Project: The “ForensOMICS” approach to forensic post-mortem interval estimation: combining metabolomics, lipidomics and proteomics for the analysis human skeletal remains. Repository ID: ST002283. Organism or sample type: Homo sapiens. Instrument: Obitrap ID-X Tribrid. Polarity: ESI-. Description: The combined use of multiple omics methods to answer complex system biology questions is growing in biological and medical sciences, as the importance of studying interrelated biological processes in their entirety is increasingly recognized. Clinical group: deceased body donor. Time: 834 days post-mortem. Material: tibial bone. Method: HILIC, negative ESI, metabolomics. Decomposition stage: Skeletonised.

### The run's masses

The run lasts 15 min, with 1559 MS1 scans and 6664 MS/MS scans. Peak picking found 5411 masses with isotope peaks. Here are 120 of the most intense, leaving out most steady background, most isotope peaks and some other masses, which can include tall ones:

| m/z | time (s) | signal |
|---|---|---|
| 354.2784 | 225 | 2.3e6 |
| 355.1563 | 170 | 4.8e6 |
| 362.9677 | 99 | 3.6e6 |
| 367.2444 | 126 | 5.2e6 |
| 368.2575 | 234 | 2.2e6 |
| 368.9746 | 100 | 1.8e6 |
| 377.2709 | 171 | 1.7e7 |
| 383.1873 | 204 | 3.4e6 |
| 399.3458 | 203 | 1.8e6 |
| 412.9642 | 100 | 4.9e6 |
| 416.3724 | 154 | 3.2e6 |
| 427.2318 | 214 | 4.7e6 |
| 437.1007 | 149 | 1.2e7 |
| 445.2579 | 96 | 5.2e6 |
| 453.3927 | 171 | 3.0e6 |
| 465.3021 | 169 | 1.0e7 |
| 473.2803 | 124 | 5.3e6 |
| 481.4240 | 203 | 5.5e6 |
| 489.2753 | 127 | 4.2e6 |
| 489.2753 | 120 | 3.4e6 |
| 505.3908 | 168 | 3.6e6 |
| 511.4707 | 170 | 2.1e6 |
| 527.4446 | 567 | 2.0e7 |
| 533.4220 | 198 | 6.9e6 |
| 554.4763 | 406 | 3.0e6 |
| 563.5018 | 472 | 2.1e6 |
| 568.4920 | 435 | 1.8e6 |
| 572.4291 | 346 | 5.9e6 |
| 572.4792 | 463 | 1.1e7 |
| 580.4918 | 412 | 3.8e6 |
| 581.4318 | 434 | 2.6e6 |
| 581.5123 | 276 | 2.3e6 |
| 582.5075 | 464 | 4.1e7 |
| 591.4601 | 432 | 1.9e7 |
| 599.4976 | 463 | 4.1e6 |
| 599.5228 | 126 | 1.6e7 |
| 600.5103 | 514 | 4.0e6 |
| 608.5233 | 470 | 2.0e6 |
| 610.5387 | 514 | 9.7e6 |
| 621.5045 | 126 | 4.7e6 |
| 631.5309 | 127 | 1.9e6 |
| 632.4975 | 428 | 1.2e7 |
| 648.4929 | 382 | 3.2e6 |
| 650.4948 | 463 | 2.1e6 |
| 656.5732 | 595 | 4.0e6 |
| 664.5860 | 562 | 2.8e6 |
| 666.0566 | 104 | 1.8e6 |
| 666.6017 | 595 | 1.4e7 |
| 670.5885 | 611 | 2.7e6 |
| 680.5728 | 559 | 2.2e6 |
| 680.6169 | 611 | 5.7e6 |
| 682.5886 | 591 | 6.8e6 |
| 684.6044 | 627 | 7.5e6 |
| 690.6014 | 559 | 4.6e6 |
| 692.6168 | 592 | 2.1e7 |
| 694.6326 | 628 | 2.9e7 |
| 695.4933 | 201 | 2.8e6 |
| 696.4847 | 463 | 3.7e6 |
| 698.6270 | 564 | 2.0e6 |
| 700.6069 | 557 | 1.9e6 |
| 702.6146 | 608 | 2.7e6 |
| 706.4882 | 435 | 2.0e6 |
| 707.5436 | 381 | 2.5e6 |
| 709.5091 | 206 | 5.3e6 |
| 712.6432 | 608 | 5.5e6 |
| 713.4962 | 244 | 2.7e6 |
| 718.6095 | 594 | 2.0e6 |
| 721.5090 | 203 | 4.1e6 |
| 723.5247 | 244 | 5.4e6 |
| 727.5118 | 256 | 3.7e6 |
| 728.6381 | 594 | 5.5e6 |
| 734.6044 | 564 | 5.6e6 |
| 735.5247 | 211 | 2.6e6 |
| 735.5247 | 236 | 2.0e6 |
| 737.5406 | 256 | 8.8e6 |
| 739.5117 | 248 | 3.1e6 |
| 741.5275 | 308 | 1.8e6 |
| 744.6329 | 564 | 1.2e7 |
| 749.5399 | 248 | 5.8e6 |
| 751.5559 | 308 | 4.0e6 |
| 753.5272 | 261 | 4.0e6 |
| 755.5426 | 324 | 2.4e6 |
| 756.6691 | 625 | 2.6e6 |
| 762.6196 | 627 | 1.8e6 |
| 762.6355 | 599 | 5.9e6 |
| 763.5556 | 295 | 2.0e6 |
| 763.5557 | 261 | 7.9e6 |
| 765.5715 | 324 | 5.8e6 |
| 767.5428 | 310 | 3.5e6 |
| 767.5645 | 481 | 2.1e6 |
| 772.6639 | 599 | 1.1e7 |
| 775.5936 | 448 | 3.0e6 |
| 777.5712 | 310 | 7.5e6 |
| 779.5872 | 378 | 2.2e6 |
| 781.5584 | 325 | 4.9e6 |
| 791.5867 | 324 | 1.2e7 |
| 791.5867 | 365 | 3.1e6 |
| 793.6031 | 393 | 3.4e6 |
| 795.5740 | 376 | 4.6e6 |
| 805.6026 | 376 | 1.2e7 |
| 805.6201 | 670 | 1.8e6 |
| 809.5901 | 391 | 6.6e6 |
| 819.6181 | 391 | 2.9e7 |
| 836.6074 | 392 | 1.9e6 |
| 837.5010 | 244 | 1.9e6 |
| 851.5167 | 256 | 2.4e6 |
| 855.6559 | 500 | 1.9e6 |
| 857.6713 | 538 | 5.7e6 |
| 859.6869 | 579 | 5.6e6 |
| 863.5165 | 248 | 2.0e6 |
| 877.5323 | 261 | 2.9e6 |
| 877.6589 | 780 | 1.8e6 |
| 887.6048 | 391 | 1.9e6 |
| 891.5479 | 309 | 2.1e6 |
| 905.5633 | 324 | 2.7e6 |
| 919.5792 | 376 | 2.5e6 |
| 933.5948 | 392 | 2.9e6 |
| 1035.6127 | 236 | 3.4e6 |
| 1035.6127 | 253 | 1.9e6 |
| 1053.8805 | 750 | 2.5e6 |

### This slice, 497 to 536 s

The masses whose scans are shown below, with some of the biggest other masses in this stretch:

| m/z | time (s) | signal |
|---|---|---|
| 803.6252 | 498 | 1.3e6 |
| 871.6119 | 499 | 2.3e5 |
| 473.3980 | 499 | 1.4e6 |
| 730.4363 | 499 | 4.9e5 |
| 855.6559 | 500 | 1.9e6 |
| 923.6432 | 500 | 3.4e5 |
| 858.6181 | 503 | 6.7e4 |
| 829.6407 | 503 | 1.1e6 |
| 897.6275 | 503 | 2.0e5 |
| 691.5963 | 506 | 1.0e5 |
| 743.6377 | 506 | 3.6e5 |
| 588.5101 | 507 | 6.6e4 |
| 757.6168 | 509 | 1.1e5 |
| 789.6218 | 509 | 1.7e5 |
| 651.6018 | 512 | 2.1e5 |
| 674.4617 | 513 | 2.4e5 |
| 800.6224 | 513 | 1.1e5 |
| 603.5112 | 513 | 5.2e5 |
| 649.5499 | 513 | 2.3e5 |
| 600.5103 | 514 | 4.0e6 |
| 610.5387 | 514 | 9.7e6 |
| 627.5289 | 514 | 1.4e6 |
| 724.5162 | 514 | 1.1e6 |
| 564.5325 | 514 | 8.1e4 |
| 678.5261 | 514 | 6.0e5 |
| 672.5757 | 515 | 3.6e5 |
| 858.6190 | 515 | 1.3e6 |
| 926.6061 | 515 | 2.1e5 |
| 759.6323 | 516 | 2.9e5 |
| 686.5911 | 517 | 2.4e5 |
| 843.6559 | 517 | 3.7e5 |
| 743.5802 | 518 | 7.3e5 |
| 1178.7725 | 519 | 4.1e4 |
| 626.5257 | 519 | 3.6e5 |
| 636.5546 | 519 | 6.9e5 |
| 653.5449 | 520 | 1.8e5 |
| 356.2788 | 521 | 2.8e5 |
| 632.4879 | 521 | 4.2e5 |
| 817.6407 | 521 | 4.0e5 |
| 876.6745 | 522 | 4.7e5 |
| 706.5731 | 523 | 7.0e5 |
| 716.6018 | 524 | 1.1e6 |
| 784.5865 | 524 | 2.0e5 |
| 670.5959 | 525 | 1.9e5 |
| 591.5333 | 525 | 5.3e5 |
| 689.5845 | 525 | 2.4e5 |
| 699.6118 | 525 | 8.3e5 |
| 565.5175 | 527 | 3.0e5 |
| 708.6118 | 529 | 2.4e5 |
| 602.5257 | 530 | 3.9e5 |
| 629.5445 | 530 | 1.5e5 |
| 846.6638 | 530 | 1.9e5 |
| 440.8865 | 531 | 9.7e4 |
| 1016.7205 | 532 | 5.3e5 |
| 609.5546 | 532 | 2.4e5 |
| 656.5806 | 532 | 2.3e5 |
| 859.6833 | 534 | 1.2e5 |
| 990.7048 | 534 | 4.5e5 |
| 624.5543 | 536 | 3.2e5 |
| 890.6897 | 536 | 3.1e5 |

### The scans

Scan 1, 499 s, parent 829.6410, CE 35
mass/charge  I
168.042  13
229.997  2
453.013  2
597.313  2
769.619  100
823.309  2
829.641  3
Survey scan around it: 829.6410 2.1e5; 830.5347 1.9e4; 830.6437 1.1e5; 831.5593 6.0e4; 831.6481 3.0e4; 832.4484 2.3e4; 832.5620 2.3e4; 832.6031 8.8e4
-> SM 40:2;O2, C45H89N2O6P, [M+HCOO]-; sphingomyelin by its class-specific fragments. Only the total of carbons and double bonds is known.
Peak formulas, by exact mass: m/z 168.042 C4H11NO4P-; m/z 769.619 C44H86N2O6P- loss of C2H4O2; m/z 829.641 C46H90N2O8P- (precursor)

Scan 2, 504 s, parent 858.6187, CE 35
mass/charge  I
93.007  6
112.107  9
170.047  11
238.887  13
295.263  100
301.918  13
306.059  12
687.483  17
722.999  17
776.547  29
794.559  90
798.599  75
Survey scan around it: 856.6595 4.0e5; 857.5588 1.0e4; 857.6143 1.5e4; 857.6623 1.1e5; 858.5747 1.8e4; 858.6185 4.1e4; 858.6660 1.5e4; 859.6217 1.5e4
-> phosphatidylcholine; PC 19:1_19:1; C46H88NO8P; [M+HCOO]-.
Peak formulas, by exact mass: m/z 170.047 C7H8NO4-; m/z 295.263 C19H35O2-; m/z 776.547 C41H79NO10P- loss of C6H10; m/z 798.599 C45H85NO8P- loss of C2H4O2

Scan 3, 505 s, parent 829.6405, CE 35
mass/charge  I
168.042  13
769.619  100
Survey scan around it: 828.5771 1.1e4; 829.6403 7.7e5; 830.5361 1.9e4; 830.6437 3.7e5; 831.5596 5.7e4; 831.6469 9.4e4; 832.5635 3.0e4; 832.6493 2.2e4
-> Lipid SM 40:2;O2 (C45H89N2O6P, [M+HCOO]-); chains and positions are not fixed.
Peak formulas, by exact mass: m/z 168.042 C4H11NO4P-; m/z 769.619 C44H86N2O6P- loss of C2H4O2

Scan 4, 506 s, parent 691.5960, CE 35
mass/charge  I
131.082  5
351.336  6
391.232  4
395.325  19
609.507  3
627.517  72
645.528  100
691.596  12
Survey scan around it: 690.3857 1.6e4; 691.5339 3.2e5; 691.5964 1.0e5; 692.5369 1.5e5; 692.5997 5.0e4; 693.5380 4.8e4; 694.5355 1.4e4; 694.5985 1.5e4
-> C42H79N2O5-; most likely C42H80N2O5 as [M-H]-. No structure assigned. Likely class: Carboxylic acids and derivatives. The spectrum may be mixed.
Peak formulas, by exact mass: m/z 131.082 C5H11N2O2-; m/z 351.336 C22H43N2O-; m/z 395.325 C23H43N2O3-; m/z 691.596 C42H79N2O5- (precursor)

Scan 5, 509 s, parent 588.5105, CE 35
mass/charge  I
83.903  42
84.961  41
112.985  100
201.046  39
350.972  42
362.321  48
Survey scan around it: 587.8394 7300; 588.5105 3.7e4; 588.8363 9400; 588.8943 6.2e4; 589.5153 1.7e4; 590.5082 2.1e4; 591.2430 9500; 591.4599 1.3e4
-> Reads as inorganic or metal-containing ion. The spectrum may be mixed.

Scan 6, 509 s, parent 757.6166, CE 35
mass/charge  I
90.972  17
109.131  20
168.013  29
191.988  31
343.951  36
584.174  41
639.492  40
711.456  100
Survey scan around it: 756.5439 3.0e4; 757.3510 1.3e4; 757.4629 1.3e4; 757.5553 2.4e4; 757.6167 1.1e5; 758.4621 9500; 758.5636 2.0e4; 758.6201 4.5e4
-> Ion formula probably C43H86N2O6P-. Another ion of the same compound would help confirm this. Some main peaks are unassigned, so the spectrum may be mixed.

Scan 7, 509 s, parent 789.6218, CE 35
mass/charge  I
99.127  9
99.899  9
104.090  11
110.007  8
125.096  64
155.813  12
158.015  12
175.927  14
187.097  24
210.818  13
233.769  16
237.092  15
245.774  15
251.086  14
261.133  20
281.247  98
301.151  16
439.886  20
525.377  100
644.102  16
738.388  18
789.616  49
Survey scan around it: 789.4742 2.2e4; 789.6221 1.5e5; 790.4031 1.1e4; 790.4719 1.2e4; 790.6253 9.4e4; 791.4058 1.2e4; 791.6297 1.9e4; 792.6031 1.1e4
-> Ion formula probably C48H85O8-.
Peak formulas, by exact mass: m/z 125.096 C8H13O-; m/z 187.097 C9H15O4-; m/z 237.092 C16H13O2-; m/z 251.086 C20H11-; m/z 261.133 C12H21O6-; m/z 281.247 C18H33O2-; m/z 525.377 C30H53O7-; m/z 789.616 C48H85O8- (precursor)

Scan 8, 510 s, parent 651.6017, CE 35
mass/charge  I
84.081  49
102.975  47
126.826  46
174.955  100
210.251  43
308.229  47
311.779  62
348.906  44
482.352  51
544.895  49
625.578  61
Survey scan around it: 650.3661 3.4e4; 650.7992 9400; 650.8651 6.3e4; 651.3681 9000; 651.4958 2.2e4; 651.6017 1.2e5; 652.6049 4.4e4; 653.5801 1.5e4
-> Reads as inorganic or metal-containing ion.

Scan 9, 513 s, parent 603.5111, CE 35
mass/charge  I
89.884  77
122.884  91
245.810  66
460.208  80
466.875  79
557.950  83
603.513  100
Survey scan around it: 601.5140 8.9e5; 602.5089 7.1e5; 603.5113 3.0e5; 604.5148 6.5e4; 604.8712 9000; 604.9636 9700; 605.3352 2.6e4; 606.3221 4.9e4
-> Reads as inorganic or metal-containing ion.

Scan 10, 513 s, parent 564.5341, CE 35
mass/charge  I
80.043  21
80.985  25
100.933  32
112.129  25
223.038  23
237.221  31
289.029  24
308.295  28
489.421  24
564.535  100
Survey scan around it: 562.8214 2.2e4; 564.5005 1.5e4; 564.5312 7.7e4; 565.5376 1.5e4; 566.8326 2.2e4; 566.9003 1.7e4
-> Ion formula probably C36H70NO3-. A better scan would help confirm this.

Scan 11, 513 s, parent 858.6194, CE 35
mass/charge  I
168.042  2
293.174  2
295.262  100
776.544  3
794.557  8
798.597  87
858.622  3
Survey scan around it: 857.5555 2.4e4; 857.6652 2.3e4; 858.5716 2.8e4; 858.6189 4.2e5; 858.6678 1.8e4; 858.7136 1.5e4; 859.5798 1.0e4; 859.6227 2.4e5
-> Lipid: PC 19:1_19:1 (C46H88NO8P, [M+HCOO]-).
Peak formulas, by exact mass: m/z 295.262 C19H35O2-; m/z 798.597 C45H85NO8P- loss of C2H4O2; m/z 858.622 C47H89NO10P- (precursor)

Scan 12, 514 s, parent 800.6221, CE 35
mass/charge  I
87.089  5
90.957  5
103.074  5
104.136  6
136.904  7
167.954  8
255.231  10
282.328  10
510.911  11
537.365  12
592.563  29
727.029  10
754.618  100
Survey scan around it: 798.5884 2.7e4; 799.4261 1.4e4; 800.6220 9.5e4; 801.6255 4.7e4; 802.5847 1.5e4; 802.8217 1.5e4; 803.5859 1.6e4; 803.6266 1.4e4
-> Composition C45H86NO10-; not identified further. Likely class: Sphingolipids. A better scan would help confirm this.
Peak formulas, by exact mass: m/z 255.231 C16H31O2-; m/z 537.365 C27H53O10-; m/z 592.563 C38H74NO3-; m/z 754.618 C44H84NO8- loss of CH2O2

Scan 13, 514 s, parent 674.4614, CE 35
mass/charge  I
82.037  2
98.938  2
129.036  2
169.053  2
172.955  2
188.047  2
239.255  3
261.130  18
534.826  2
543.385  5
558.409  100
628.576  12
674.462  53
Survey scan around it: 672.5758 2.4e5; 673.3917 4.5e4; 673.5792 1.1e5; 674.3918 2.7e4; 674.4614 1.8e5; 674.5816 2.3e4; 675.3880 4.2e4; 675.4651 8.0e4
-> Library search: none. Formula candidates: C32H69NO11P- 0.46.

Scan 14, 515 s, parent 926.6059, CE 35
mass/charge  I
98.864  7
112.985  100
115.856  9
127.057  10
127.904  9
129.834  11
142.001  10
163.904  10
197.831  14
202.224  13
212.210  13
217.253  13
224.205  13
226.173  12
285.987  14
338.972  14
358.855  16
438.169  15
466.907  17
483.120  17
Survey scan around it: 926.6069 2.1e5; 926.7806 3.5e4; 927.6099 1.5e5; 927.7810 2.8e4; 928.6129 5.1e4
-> Elutes with scan 11, and the two masses fit one molecule, C46H88NO8P, as [M+HCOO]- there and [M+HCOO+HCOONa]- here. So this ion is probably C48H90NNaO12P-.

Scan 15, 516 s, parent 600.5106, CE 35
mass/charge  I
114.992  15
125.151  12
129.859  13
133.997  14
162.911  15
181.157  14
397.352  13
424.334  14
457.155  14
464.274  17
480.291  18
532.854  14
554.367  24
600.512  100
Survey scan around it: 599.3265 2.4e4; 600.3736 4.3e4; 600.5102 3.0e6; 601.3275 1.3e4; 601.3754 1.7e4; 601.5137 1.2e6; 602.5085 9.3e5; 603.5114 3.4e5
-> Comes out with scan 10, and together they fit one molecule, C36H71NO3, as [M-H]- there and [M+Cl]- here. So this ion is probably C36H71ClNO3-.

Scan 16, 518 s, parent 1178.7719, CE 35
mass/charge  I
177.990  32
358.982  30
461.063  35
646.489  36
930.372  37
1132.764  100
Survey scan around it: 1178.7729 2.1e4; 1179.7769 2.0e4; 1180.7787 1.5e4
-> Ion formula probably C58H104N11O14-.
Peak formulas, by exact mass: m/z 1132.764 C57H102N11O12- loss of CH2O2

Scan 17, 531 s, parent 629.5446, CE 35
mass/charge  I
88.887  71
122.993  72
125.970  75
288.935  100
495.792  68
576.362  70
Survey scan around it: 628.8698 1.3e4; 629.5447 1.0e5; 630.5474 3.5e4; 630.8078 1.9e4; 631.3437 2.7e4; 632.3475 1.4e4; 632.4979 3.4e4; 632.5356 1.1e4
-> Reads as inorganic or metal-containing ion.

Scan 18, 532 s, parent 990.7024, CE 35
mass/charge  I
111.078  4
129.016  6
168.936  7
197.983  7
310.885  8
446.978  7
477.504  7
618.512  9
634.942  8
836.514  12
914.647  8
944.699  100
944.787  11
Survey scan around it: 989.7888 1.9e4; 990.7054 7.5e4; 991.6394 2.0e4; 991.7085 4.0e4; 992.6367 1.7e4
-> Ion formula probably C53H100NO15-. A better scan would help confirm this.
Peak formulas, by exact mass: m/z 477.504 C33H65O-; m/z 618.512 C38H68NO5-; m/z 914.647 C50H92NO13- loss of C3H8O2; m/z 944.699 C52H98NO13- loss of CH2O2

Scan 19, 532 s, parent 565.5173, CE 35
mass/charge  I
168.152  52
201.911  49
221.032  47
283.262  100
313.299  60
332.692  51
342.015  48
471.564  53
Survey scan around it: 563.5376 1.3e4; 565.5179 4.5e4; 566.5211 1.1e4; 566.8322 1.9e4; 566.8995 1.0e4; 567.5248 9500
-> Ion formula probably C36H69O4-. A better scan would help confirm this. Some main peaks are unassigned, so the spectrum may be mixed.

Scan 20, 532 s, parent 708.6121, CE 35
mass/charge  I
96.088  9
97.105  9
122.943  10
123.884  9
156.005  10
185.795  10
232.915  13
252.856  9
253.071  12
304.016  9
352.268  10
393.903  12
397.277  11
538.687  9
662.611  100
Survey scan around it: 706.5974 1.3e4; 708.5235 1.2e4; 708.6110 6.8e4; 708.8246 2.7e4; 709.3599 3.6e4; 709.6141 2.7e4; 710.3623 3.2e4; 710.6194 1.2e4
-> Tentatively the lipid Cer 42:2;O3 (C42H81NO4, [M+HCOO]-). A better scan would help confirm this.
Peak formulas, by exact mass: m/z 352.268 C17H38NO6-; m/z 662.611 C42H80NO4- loss of CH2O2

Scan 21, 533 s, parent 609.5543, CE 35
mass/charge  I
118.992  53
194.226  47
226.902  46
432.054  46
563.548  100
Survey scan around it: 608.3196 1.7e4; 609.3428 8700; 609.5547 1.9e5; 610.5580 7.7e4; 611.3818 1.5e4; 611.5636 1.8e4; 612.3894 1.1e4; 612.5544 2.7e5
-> Composition C37H73N2O4-; not identified further. A better scan would help confirm this. Some main peaks are unassigned, so the spectrum may be mixed.

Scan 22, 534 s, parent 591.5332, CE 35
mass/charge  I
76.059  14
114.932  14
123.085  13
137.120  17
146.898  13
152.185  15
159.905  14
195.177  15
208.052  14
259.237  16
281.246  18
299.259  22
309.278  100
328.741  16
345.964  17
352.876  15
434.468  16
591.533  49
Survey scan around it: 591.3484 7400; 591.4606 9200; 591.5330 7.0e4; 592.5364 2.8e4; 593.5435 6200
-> C38H71O4-; most likely C38H72O4 as [M-H]-. No structure assigned.

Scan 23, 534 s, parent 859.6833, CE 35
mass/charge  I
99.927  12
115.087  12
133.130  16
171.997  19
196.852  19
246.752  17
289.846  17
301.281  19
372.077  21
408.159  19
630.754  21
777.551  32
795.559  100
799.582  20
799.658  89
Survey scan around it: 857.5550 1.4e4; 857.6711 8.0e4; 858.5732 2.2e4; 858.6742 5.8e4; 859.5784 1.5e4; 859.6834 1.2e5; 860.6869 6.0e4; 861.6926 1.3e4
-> Ion formula probably C48H94N2O8P-. The selected precursor is its M+2 isotope peak.

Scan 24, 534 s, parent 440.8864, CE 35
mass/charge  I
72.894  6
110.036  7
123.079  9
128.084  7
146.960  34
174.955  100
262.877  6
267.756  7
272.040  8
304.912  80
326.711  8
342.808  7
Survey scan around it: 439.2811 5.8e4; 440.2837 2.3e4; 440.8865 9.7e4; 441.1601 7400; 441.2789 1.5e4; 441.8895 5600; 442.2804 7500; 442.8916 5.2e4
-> Reads as inorganic or metal-containing ion. A better scan would help confirm this.

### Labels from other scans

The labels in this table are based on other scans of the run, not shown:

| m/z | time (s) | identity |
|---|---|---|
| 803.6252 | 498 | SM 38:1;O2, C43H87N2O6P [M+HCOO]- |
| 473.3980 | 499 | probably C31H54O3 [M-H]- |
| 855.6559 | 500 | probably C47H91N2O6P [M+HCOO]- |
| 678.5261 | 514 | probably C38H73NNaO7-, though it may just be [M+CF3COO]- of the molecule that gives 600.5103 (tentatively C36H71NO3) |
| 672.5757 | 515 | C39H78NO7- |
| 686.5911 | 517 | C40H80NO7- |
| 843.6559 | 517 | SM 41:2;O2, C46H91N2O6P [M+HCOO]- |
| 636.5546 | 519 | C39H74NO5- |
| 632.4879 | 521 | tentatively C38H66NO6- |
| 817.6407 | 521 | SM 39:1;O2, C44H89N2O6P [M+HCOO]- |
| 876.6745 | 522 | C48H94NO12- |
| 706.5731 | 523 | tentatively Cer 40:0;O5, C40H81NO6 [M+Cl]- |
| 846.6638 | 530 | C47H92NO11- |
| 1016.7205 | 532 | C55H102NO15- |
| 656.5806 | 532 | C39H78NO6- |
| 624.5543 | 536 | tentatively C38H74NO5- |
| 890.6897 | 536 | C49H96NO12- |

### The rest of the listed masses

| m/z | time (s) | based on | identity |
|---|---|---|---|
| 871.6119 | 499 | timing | probably [M+HCOO+HCOONa]- of the molecule that gives 803.6252 (SM 38:1;O2) |
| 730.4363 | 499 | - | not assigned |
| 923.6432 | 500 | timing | probably [M+HCOO+HCOONa]- of the molecule that gives 855.6559 (C47H91N2O6P) |
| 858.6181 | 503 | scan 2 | PC 19:1_19:1, C46H88NO8P [M+HCOO]- |
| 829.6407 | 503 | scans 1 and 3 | SM 40:2;O2, C45H89N2O6P [M+HCOO]- |
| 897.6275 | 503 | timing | probably [M+HCOO+HCOONa]- of the molecule that gives 829.6407 (SM 40:2;O2) |
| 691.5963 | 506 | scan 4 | probably C42H80N2O5 [M-H]- (the spectrum may be mixed) |
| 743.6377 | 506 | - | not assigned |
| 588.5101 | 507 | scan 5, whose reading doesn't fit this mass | not assigned |
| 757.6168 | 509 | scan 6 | tentatively C43H86N2O6P- (the spectrum may be mixed) |
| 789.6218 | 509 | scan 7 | tentatively C48H85O8- |
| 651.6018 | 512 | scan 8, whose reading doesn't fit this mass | not assigned |
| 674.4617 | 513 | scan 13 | not assigned |
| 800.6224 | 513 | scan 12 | probably C45H86NO10- |
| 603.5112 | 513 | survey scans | probably an isotope peak of 600.5103 |
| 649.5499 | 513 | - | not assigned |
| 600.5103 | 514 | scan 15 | tentatively C36H71ClNO3- (the spectrum may be mixed), which with 564.5325, 610.5387 and 627.5289 fits [M+Cl]- of C36H71NO3 |
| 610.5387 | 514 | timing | probably [M+HCOO]- of the molecule that gives 600.5103 (tentatively C36H71NO3) |
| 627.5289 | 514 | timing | probably [M+NO3]- of the molecule that gives 600.5103 (tentatively C36H71NO3) |
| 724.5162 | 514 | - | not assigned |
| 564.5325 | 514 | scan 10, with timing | probably [M-H]- of the molecule that gives 600.5103 (tentatively C36H71NO3) |
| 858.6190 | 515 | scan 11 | PC 19:1_19:1, C46H88NO8P [M+HCOO]- |
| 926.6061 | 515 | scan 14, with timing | probably [M+HCOO+HCOONa]- of the molecule that gives 858.6190 (PC 19:1_19:1) |
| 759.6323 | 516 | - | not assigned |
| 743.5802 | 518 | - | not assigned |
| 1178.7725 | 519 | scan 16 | tentatively C58H104N11O14- |
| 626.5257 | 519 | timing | probably [M+Cl]- of the molecule that gives 636.5546 (C38H73NO3) |
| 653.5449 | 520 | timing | probably [M+NO3]- of the molecule that gives 636.5546 (C38H73NO3) |
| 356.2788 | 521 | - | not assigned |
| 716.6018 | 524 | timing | probably [M+HCOO]- of the molecule that gives 706.5731 (tentatively Cer 40:0;O5) |
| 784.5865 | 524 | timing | probably [M+CF3COO]- of the molecule that gives 706.5731 (tentatively Cer 40:0;O5) |
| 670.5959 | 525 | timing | probably [M-H]- of the molecule that gives 706.5731 (tentatively Cer 40:0;O5) |
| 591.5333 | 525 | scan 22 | probably C38H72O4 [M-H]- |
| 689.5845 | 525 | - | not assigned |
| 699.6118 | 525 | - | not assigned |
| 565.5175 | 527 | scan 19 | tentatively C36H69O4- (the spectrum may be mixed) |
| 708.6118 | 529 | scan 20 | tentatively Cer 42:2;O3, C42H81NO4 [M+HCOO]- |
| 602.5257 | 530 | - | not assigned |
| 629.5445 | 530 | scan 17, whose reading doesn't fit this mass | not assigned |
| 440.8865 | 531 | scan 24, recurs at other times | probably an inorganic or metal-containing ion (perhaps background, or a peak's tail) |
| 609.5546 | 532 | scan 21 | probably C37H73N2O4- (the spectrum may be mixed) |
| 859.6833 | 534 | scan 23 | perhaps an isotope peak of C48H94N2O8P- |
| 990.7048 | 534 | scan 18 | tentatively C53H100NO15- |

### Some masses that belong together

- At 498 s, 2 masses probably come from one molecule, SM 38:1;O2 (C43H87N2O6P): 803.6252 [M+HCOO]- and 871.6119 [M+HCOO+HCOONa]-.
- At 500 s, 2 masses probably come from one molecule, C47H91N2O6P: 855.6559 [M+HCOO]- and 923.6432 [M+HCOO+HCOONa]-.
- At 503 s, 2 masses probably come from one molecule, SM 40:2;O2 (C45H89N2O6P): 829.6407 [M+HCOO]- and 897.6275 [M+HCOO+HCOONa]-.
- At 514 s, 4 masses probably come from one molecule, C36H71NO3: 600.5103 [M+Cl]-, 564.5325 [M-H]-, 610.5387 [M+HCOO]- and 627.5289 [M+NO3]-.
- At 515 s, 2 masses probably come from one molecule, PC 19:1_19:1 (C46H88NO8P): 858.6190 [M+HCOO]- and 926.6061 [M+HCOO+HCOONa]-.
- At 519 s, 3 masses probably come from one molecule, C38H73NO3: 636.5546 [M+HCOO]-, 626.5257 [M+Cl]- and 653.5449 [M+NO3]-.
- At 523 s, 4 masses probably come from one molecule, tentatively Cer 40:0;O5 (C40H81NO6): 706.5731 [M+Cl]-, 670.5959 [M-H]-, 716.6018 [M+HCOO]- and 784.5865 [M+CF3COO]-.